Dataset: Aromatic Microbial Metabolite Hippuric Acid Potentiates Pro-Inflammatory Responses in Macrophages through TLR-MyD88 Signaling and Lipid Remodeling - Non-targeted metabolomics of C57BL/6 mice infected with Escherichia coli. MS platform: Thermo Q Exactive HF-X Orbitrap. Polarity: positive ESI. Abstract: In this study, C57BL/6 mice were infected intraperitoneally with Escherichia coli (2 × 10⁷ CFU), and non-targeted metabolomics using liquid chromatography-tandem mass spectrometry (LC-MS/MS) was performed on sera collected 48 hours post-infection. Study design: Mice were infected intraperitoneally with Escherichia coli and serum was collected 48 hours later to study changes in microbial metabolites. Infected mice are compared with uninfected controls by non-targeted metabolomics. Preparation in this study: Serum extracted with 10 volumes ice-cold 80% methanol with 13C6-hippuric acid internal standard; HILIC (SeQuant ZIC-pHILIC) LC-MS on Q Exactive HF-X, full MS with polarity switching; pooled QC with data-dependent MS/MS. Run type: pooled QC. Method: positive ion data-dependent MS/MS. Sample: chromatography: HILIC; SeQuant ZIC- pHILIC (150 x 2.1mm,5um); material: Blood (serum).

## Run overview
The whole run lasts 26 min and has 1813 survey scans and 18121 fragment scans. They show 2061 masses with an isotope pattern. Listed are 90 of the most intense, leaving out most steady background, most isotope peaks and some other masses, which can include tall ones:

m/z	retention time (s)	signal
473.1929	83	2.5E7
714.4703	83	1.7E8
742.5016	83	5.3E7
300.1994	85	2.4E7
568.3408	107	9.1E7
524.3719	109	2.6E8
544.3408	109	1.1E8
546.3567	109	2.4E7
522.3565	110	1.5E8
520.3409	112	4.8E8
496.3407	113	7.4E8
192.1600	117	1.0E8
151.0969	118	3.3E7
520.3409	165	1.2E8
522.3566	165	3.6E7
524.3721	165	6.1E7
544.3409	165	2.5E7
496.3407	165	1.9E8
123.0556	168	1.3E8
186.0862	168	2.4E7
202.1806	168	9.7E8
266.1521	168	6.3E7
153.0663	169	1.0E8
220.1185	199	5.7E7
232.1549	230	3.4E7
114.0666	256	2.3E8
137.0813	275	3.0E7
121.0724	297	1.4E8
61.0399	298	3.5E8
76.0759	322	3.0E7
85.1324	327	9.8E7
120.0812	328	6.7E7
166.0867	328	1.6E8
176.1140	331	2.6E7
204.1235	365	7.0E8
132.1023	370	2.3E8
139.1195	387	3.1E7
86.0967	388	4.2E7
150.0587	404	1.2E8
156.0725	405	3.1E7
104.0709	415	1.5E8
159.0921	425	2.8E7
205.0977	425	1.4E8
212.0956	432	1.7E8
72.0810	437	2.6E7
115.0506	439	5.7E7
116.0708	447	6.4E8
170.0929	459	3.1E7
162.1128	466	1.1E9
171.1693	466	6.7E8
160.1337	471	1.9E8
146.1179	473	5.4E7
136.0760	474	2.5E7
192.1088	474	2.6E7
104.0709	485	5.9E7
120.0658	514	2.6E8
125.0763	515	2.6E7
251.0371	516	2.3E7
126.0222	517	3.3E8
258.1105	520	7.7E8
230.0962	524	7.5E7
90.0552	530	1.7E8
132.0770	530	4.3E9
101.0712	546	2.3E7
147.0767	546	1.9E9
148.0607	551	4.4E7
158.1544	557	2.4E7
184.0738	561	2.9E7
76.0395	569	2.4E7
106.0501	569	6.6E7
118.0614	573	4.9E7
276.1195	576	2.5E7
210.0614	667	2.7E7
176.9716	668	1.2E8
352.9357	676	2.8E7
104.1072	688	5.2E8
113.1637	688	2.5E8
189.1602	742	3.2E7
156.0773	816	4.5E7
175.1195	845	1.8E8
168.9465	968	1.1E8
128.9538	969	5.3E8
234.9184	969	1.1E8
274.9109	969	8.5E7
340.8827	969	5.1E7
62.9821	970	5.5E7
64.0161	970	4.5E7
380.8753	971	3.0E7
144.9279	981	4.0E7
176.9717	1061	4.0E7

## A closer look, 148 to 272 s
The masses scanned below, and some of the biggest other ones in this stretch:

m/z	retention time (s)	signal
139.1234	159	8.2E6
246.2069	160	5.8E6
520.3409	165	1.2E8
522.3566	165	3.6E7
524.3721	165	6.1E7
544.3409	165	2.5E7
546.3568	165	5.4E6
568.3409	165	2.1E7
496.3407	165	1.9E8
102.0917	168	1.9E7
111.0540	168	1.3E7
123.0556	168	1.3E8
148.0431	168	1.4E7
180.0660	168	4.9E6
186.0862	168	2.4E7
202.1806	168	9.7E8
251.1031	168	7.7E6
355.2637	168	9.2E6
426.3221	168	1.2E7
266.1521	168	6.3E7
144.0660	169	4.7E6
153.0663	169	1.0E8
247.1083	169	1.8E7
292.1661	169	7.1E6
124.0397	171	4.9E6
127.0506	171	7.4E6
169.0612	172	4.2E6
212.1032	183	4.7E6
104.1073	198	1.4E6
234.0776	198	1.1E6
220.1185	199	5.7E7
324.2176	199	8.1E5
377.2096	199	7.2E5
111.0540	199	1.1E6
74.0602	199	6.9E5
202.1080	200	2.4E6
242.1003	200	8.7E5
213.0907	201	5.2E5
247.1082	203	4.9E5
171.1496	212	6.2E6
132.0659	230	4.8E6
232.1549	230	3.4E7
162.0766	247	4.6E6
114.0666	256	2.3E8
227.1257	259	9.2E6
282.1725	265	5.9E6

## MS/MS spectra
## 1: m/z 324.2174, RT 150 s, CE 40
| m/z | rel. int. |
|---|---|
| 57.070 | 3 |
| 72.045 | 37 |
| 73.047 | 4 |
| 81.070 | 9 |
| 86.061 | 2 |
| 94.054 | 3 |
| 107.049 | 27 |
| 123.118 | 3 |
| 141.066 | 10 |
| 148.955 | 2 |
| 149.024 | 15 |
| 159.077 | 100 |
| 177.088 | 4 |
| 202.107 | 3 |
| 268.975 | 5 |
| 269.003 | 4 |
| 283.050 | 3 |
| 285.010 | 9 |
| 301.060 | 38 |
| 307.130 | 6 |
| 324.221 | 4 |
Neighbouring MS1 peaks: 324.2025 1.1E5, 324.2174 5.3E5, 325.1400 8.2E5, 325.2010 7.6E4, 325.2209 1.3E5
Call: By mass alone: 107.049 C7H7O+, 81.070 C6H9+, 72.045 C3H6NO+. No confident formula. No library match.

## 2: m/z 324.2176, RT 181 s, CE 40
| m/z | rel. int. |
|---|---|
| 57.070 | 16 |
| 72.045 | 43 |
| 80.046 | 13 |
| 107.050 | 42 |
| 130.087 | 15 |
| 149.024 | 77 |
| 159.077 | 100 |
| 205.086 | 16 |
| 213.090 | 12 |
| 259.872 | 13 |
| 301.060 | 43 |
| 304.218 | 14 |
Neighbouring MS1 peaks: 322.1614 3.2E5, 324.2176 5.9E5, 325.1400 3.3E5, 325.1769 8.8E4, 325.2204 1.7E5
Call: Best ion formula, uncertain: C18H30NO4+. The call may need more than this one scan.

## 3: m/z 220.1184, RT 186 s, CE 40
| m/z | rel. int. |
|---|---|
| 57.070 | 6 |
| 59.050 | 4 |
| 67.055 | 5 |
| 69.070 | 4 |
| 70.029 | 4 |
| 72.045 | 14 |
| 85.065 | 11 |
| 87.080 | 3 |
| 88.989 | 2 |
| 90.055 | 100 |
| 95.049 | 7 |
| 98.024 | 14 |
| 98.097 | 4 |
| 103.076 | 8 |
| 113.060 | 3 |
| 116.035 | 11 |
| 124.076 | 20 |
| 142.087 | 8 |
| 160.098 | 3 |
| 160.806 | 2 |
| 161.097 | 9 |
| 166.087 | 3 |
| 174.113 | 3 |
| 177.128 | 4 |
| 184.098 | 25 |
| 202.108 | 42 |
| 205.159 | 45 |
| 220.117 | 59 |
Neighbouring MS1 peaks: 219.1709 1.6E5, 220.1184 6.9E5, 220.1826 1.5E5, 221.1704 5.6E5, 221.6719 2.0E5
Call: pantothenic acid, C9H17NO5, [M+H]+, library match (level 2). SMILES CC(C)(CO)C(O)C(=O)NCCC(=O)O.
Peak formulas, by exact mass: 57.070 C4H9+; 59.050 C3H7O+; 67.055 C5H7+; 69.070 C5H9+; 70.029 C3H4NO+; 72.045 C3H6NO+; 85.065 C5H9O+; 87.080 C5H11O+; 90.055 C3H8NO2+; 95.049 C6H7O+; 98.024 C4H4NO2+; 103.076 C5H11O2+ (*C(O)C(C)(C)CO); 113.060 C6H9O2+; 116.035 C4H6NO3+ (*C(=O)NCCC(=O)O); 124.076 C7H10NO+; 142.087 C7H12NO2+ (C2H6O3 lost); 160.098 C7H14NO3+ (*CNC(=O)C(O)C(C)(C)CO); 166.087 C9H12NO2+ (3 H2O lost); 174.113 C8H16NO3+ (CH2O2 lost); 184.098 C9H14NO3+ (2 H2O lost); 202.108 C9H16NO4+ (H2O lost); 220.117 C9H18NO5+ (precursor)

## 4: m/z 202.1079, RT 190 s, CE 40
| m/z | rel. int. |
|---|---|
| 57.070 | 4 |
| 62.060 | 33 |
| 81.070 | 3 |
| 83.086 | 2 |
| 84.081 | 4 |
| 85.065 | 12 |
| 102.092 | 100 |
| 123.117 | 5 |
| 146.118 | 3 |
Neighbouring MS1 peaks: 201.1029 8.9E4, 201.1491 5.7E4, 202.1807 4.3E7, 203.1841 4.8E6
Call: Comes out with scan 3, whose fragments include this mass, so it may be a piece broken off in the ion source. From this scan alone: Ion formula C9H16NO4+; adduct and structure open.
Peak formulas, by exact mass: 62.060 C2H8NO+; 84.081 C5H10N+; 85.065 C5H9O+; 102.092 C5H12NO+

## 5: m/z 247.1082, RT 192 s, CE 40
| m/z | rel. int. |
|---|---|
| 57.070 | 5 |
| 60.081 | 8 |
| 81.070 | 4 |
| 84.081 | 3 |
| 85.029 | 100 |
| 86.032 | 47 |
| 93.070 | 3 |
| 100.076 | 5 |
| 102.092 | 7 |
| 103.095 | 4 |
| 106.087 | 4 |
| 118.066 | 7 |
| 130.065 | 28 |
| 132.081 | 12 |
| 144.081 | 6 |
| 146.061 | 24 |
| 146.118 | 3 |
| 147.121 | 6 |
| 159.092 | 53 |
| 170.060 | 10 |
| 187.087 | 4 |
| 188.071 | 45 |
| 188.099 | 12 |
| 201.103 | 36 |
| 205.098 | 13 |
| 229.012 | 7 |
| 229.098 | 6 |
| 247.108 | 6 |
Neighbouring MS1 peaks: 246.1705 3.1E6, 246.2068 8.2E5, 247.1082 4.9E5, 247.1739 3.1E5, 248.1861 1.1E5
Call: Likely formula C13H14N2O3 ([M+H]+, ion C13H15N2O3+).
Ranked candidates for C13H14N2O3 [M+H]+: 0.19 N-Acetyltryptophan, CC(=O)NC(Cc1c[nH]c2ccccc12)C(=O)O; 0.81 something else
Peak formulas, by exact mass: 57.070 C4H9+; 60.081 C3H10N+; 81.070 C6H9+; 85.029 C4H5O2+; 100.076 C5H10NO+; 118.066 C8H8N+; 130.065 C9H8N+; 132.081 C9H10N+; 144.081 C10H10N+; 146.061 C9H8NO+; 159.092 C10H11N2+ (C3H4O3 lost); 170.060 C11H8NO+ (C2H7NO2 lost); 187.087 C11H11N2O+ (C2H4O2 lost); 188.071 C11H10NO2+ (C2H5NO lost); 201.103 C12H13N2O+ (CH2O2 lost); 205.098 C11H13N2O2+ (C2H2O lost); 229.098 C13H13N2O2+ (H2O lost); 247.108 C13H15N2O3+ (precursor)

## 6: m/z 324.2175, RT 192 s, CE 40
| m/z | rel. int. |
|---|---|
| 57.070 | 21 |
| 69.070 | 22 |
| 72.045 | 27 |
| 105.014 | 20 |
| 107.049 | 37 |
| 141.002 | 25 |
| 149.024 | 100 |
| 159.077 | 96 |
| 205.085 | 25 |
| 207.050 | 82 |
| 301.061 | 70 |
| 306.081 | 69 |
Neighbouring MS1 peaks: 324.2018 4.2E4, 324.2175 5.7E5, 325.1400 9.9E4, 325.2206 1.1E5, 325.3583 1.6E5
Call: Best ion formula, uncertain: C18H30NO4+. Some main peaks are unassigned, so the spectrum may be mixed.

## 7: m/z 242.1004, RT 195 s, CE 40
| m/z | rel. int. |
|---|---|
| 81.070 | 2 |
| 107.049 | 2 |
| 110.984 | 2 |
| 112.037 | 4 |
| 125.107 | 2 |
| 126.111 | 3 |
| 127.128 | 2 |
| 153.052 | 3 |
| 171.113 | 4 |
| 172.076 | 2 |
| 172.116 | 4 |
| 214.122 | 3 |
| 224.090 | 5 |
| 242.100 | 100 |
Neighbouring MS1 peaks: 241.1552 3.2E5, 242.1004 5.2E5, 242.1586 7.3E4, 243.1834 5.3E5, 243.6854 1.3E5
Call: Appears at about the same time as scan 3, and the two masses fit one molecule, C9H17NO5, as [M+H]+ there and [M+Na]+ here. [M+Na]+ of C9H17NO5, probably pantothenic acid, CC(C)(CO)C(O)C(=O)NCCC(=O)O.

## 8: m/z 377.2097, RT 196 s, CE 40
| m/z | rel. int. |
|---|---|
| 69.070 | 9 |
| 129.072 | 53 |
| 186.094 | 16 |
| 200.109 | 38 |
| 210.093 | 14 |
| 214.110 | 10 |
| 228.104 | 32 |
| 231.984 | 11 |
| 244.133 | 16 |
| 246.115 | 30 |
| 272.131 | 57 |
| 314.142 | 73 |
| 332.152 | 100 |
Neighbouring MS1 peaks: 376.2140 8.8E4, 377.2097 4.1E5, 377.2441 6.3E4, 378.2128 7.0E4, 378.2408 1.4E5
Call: Neutral losses: C2H7N to 332.152. By mass alone: 69.070 C5H9+. No confident formula. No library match.

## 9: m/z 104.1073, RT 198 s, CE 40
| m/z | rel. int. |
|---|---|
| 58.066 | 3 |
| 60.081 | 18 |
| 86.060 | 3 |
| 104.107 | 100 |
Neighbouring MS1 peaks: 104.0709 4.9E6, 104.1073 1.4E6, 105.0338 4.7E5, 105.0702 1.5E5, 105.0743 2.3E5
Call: Ion formula C5H14NO+; adduct and structure open. May be an in-source fragment.
Peak formulas, by exact mass: 58.066 C3H8N+ (C2H6O lost); 60.081 C3H10N+ (C2H4O lost); 104.107 C5H14NO+ (precursor)

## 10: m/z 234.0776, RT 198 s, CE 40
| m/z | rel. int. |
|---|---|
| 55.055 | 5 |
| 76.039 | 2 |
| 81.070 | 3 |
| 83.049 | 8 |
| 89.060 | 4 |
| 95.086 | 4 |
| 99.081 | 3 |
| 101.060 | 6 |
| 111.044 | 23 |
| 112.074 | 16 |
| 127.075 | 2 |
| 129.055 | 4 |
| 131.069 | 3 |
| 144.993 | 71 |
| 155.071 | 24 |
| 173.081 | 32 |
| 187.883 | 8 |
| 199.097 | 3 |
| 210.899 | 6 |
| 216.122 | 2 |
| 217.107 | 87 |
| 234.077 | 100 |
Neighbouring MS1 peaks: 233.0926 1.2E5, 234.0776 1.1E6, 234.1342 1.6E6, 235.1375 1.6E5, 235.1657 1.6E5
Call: Likely formula C7H17NO4S ([M+Na]+, ion C7H17NNaO4S+). The spectrum may be mixed.

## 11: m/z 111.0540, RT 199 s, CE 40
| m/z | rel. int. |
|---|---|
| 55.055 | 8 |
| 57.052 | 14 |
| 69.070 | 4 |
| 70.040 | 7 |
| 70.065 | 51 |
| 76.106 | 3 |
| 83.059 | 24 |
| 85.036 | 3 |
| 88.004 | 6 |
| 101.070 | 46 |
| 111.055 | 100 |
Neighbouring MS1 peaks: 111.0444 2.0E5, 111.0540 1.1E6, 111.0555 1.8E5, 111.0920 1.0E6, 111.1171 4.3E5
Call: Neutral losses: CO to 83.059. By mass alone: 70.040 C2H4N3+, 55.055 C4H7+. No confident formula. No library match. The spectrum may be mixed.

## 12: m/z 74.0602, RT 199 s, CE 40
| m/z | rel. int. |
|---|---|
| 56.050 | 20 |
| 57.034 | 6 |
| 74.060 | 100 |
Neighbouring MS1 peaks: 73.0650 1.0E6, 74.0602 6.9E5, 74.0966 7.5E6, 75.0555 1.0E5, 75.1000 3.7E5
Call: Likely formula C3H7NO ([M+H]+, ion C3H8NO+). The spectrum may be mixed.
Ranked candidates for C3H7NO [M+H]+: 0.16 Aminoacetone, CC(=O)CN; 0.84 something else
Peak formulas, by exact mass: 56.050 C3H6N+ (H2O lost); 57.034 C3H5O+ (NH3 lost); 74.060 C3H8NO+ (precursor)

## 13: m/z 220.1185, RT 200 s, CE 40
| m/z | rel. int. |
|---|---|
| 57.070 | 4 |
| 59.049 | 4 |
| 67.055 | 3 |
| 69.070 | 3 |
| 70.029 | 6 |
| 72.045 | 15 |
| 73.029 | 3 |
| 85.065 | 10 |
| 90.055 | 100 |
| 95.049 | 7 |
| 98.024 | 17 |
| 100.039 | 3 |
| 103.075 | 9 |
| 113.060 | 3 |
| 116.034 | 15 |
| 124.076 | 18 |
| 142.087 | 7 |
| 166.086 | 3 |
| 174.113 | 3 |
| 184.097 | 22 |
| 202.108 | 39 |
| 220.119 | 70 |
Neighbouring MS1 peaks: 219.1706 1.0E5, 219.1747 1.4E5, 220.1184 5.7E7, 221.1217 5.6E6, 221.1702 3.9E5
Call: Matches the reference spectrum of pantothenic acid. Formula C9H17NO5, ion [M+H]+, structure CC(C)(CO)C(O)C(=O)NCCC(=O)O.
Peak formulas, by exact mass: 57.070 C4H9+; 59.049 C3H7O+; 67.055 C5H7+; 69.070 C5H9+; 70.029 C3H4NO+; 72.045 C3H6NO+; 73.029 C3H5O2+; 85.065 C5H9O+; 90.055 C3H8NO2+; 95.049 C6H7O+; 98.024 C4H4NO2+; 100.039 C4H6NO2+; 103.075 C5H11O2+ (*C(O)C(C)(C)CO); 113.060 C6H9O2+; 116.034 C4H6NO3+ (*C(=O)NCCC(=O)O); 124.076 C7H10NO+; 142.087 C7H12NO2+ (C2H6O3 lost); 166.086 C9H12NO2+ (3 H2O lost); 174.113 C8H16NO3+ (CH2O2 lost); 184.097 C9H14NO3+ (2 H2O lost); 202.108 C9H16NO4+ (H2O lost); 220.119 C9H18NO5+ (precursor)

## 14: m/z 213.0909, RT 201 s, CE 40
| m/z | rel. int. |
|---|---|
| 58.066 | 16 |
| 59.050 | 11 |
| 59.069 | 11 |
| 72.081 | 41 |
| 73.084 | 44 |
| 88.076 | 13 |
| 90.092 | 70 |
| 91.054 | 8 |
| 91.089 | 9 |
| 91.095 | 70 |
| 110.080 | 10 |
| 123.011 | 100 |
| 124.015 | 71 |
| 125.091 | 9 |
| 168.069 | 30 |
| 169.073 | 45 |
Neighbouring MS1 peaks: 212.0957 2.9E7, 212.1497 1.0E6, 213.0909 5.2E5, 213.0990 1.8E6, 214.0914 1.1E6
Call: By mass alone: 91.054 C7H7+, 90.092 C4H12NO+, 88.076 C4H10NO+, 72.081 C4H10N+, 59.050 C3H7O+, 58.066 C3H8N+. No confident formula. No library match. The spectrum may be mixed.

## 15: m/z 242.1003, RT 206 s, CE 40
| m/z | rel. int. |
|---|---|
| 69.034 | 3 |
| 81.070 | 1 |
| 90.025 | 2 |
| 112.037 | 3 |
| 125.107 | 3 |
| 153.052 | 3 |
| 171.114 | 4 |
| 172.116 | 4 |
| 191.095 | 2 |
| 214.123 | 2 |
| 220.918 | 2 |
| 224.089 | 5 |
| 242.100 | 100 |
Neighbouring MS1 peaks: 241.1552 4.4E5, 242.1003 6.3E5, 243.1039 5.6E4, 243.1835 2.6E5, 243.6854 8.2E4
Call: This mass peaks at the same time as that of scan 3, and together they fit one molecule, C9H17NO5, as [M+H]+ there and [M+Na]+ here. Tentatively pantothenic acid, CC(C)(CO)C(O)C(=O)NCCC(=O)O or a related isomer (C9H17NO5, [M+Na]+).

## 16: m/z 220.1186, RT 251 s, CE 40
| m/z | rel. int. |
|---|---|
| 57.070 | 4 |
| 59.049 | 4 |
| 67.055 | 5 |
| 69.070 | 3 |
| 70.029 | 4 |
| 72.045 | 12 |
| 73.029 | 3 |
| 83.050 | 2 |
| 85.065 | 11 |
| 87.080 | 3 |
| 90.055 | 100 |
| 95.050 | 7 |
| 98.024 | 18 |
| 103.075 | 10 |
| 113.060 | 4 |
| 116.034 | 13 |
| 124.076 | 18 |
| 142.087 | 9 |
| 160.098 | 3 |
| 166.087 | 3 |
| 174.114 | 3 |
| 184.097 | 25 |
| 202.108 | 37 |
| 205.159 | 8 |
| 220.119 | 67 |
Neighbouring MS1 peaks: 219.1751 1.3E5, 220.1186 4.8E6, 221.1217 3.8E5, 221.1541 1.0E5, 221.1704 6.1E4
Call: [M+H]+, C9H17NO5, CC(C)(CO)C(O)C(=O)NCCC(=O)O, pantothenic acid [level 2].
Peak formulas, by exact mass: 57.070 C4H9+; 59.049 C3H7O+; 67.055 C5H7+; 69.070 C5H9+; 70.029 C3H4NO+; 72.045 C3H6NO+; 73.029 C3H5O2+; 85.065 C5H9O+; 87.080 C5H11O+; 90.055 C3H8NO2+; 95.050 C6H7O+; 98.024 C4H4NO2+; 103.075 C5H11O2+ (*C(O)C(C)(C)CO); 113.060 C6H9O2+; 116.034 C4H6NO3+ (*C(=O)NCCC(=O)O); 124.076 C7H10NO+; 142.087 C7H12NO2+ (C2H6O3 lost); 160.098 C7H14NO3+ (*CNC(=O)C(O)C(C)(C)CO); 166.087 C9H12NO2+ (3 H2O lost); 174.114 C8H16NO3+ (CH2O2 lost); 184.097 C9H14NO3+ (2 H2O lost); 202.108 C9H16NO4+ (H2O lost); 220.119 C9H18NO5+ (precursor)

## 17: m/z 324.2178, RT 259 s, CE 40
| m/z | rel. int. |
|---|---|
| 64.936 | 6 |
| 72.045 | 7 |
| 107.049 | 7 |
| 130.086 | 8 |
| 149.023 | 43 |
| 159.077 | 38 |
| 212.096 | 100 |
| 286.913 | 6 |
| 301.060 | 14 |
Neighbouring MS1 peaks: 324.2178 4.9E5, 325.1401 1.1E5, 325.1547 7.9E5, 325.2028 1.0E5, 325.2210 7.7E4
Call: Best ion formula, uncertain: C18H30NO4+. A better scan would help confirm this. Some main peaks are unassigned, so the spectrum may be mixed.

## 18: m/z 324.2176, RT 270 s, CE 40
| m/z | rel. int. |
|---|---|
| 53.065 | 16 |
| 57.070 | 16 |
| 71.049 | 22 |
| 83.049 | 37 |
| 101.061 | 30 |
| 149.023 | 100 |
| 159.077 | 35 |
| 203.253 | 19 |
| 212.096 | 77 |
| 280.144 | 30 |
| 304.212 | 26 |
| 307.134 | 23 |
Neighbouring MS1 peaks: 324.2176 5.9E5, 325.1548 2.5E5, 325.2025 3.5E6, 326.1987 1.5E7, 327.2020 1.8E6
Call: Best ion formula, uncertain: C18H30NO4+.

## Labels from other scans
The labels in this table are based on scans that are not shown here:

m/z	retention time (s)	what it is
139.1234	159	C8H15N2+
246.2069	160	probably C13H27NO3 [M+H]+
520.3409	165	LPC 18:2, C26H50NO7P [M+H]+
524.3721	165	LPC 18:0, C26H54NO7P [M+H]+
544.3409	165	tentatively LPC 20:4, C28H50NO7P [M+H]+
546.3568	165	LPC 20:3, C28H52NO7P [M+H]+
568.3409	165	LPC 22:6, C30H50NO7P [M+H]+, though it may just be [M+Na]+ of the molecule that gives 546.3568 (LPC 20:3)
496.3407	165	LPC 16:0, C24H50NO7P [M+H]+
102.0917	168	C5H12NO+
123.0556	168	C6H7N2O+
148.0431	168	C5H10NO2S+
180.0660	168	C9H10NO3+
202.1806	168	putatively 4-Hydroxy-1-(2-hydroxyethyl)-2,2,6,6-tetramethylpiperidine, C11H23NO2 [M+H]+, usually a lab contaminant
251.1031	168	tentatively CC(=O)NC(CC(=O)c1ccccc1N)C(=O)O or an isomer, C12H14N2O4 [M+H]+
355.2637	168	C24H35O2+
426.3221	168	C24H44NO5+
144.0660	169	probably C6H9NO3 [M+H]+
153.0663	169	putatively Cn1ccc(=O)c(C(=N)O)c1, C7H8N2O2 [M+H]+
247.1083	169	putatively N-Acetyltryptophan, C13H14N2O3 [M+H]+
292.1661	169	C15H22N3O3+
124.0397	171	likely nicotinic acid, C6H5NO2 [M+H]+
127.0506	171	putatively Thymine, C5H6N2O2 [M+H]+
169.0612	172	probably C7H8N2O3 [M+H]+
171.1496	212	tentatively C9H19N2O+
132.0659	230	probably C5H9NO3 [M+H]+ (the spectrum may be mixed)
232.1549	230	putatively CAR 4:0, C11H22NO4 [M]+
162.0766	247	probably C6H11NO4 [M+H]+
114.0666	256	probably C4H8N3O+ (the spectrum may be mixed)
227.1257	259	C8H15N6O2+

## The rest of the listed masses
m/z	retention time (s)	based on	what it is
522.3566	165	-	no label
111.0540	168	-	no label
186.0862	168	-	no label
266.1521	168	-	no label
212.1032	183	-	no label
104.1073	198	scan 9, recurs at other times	C5H14NO+ (perhaps background, or a peak's tail)
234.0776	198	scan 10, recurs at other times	probably C7H17NO4S [M+Na]+ (the spectrum may be mixed) (perhaps background, or a peak's tail)
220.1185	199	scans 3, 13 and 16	putatively pantothenic acid, C9H17NO5 [M+H]+
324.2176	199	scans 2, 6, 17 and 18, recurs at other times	tentatively C18H30NO4+ (perhaps background, or a peak's tail)
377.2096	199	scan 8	no label
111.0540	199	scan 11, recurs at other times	no label (perhaps background, or a peak's tail)
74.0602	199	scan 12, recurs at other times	probably C3H7NO [M+H]+ (the spectrum may be mixed) (perhaps background, or a peak's tail)
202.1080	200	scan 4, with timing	C9H16NO4+, probably an in-source fragment of the molecule that gives 220.1185 (putatively pantothenic acid)
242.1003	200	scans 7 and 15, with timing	probably [M+Na]+ of the molecule that gives 220.1185 (putatively pantothenic acid)
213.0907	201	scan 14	no label
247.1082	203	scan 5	probably C13H14N2O3 [M+H]+
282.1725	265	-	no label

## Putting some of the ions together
- At 199 s, 3 masses probably come from one molecule, putatively pantothenic acid (C9H17NO5): 220.1185 [M+H]+, 242.1003 [M+Na]+ and 202.1080 fragment.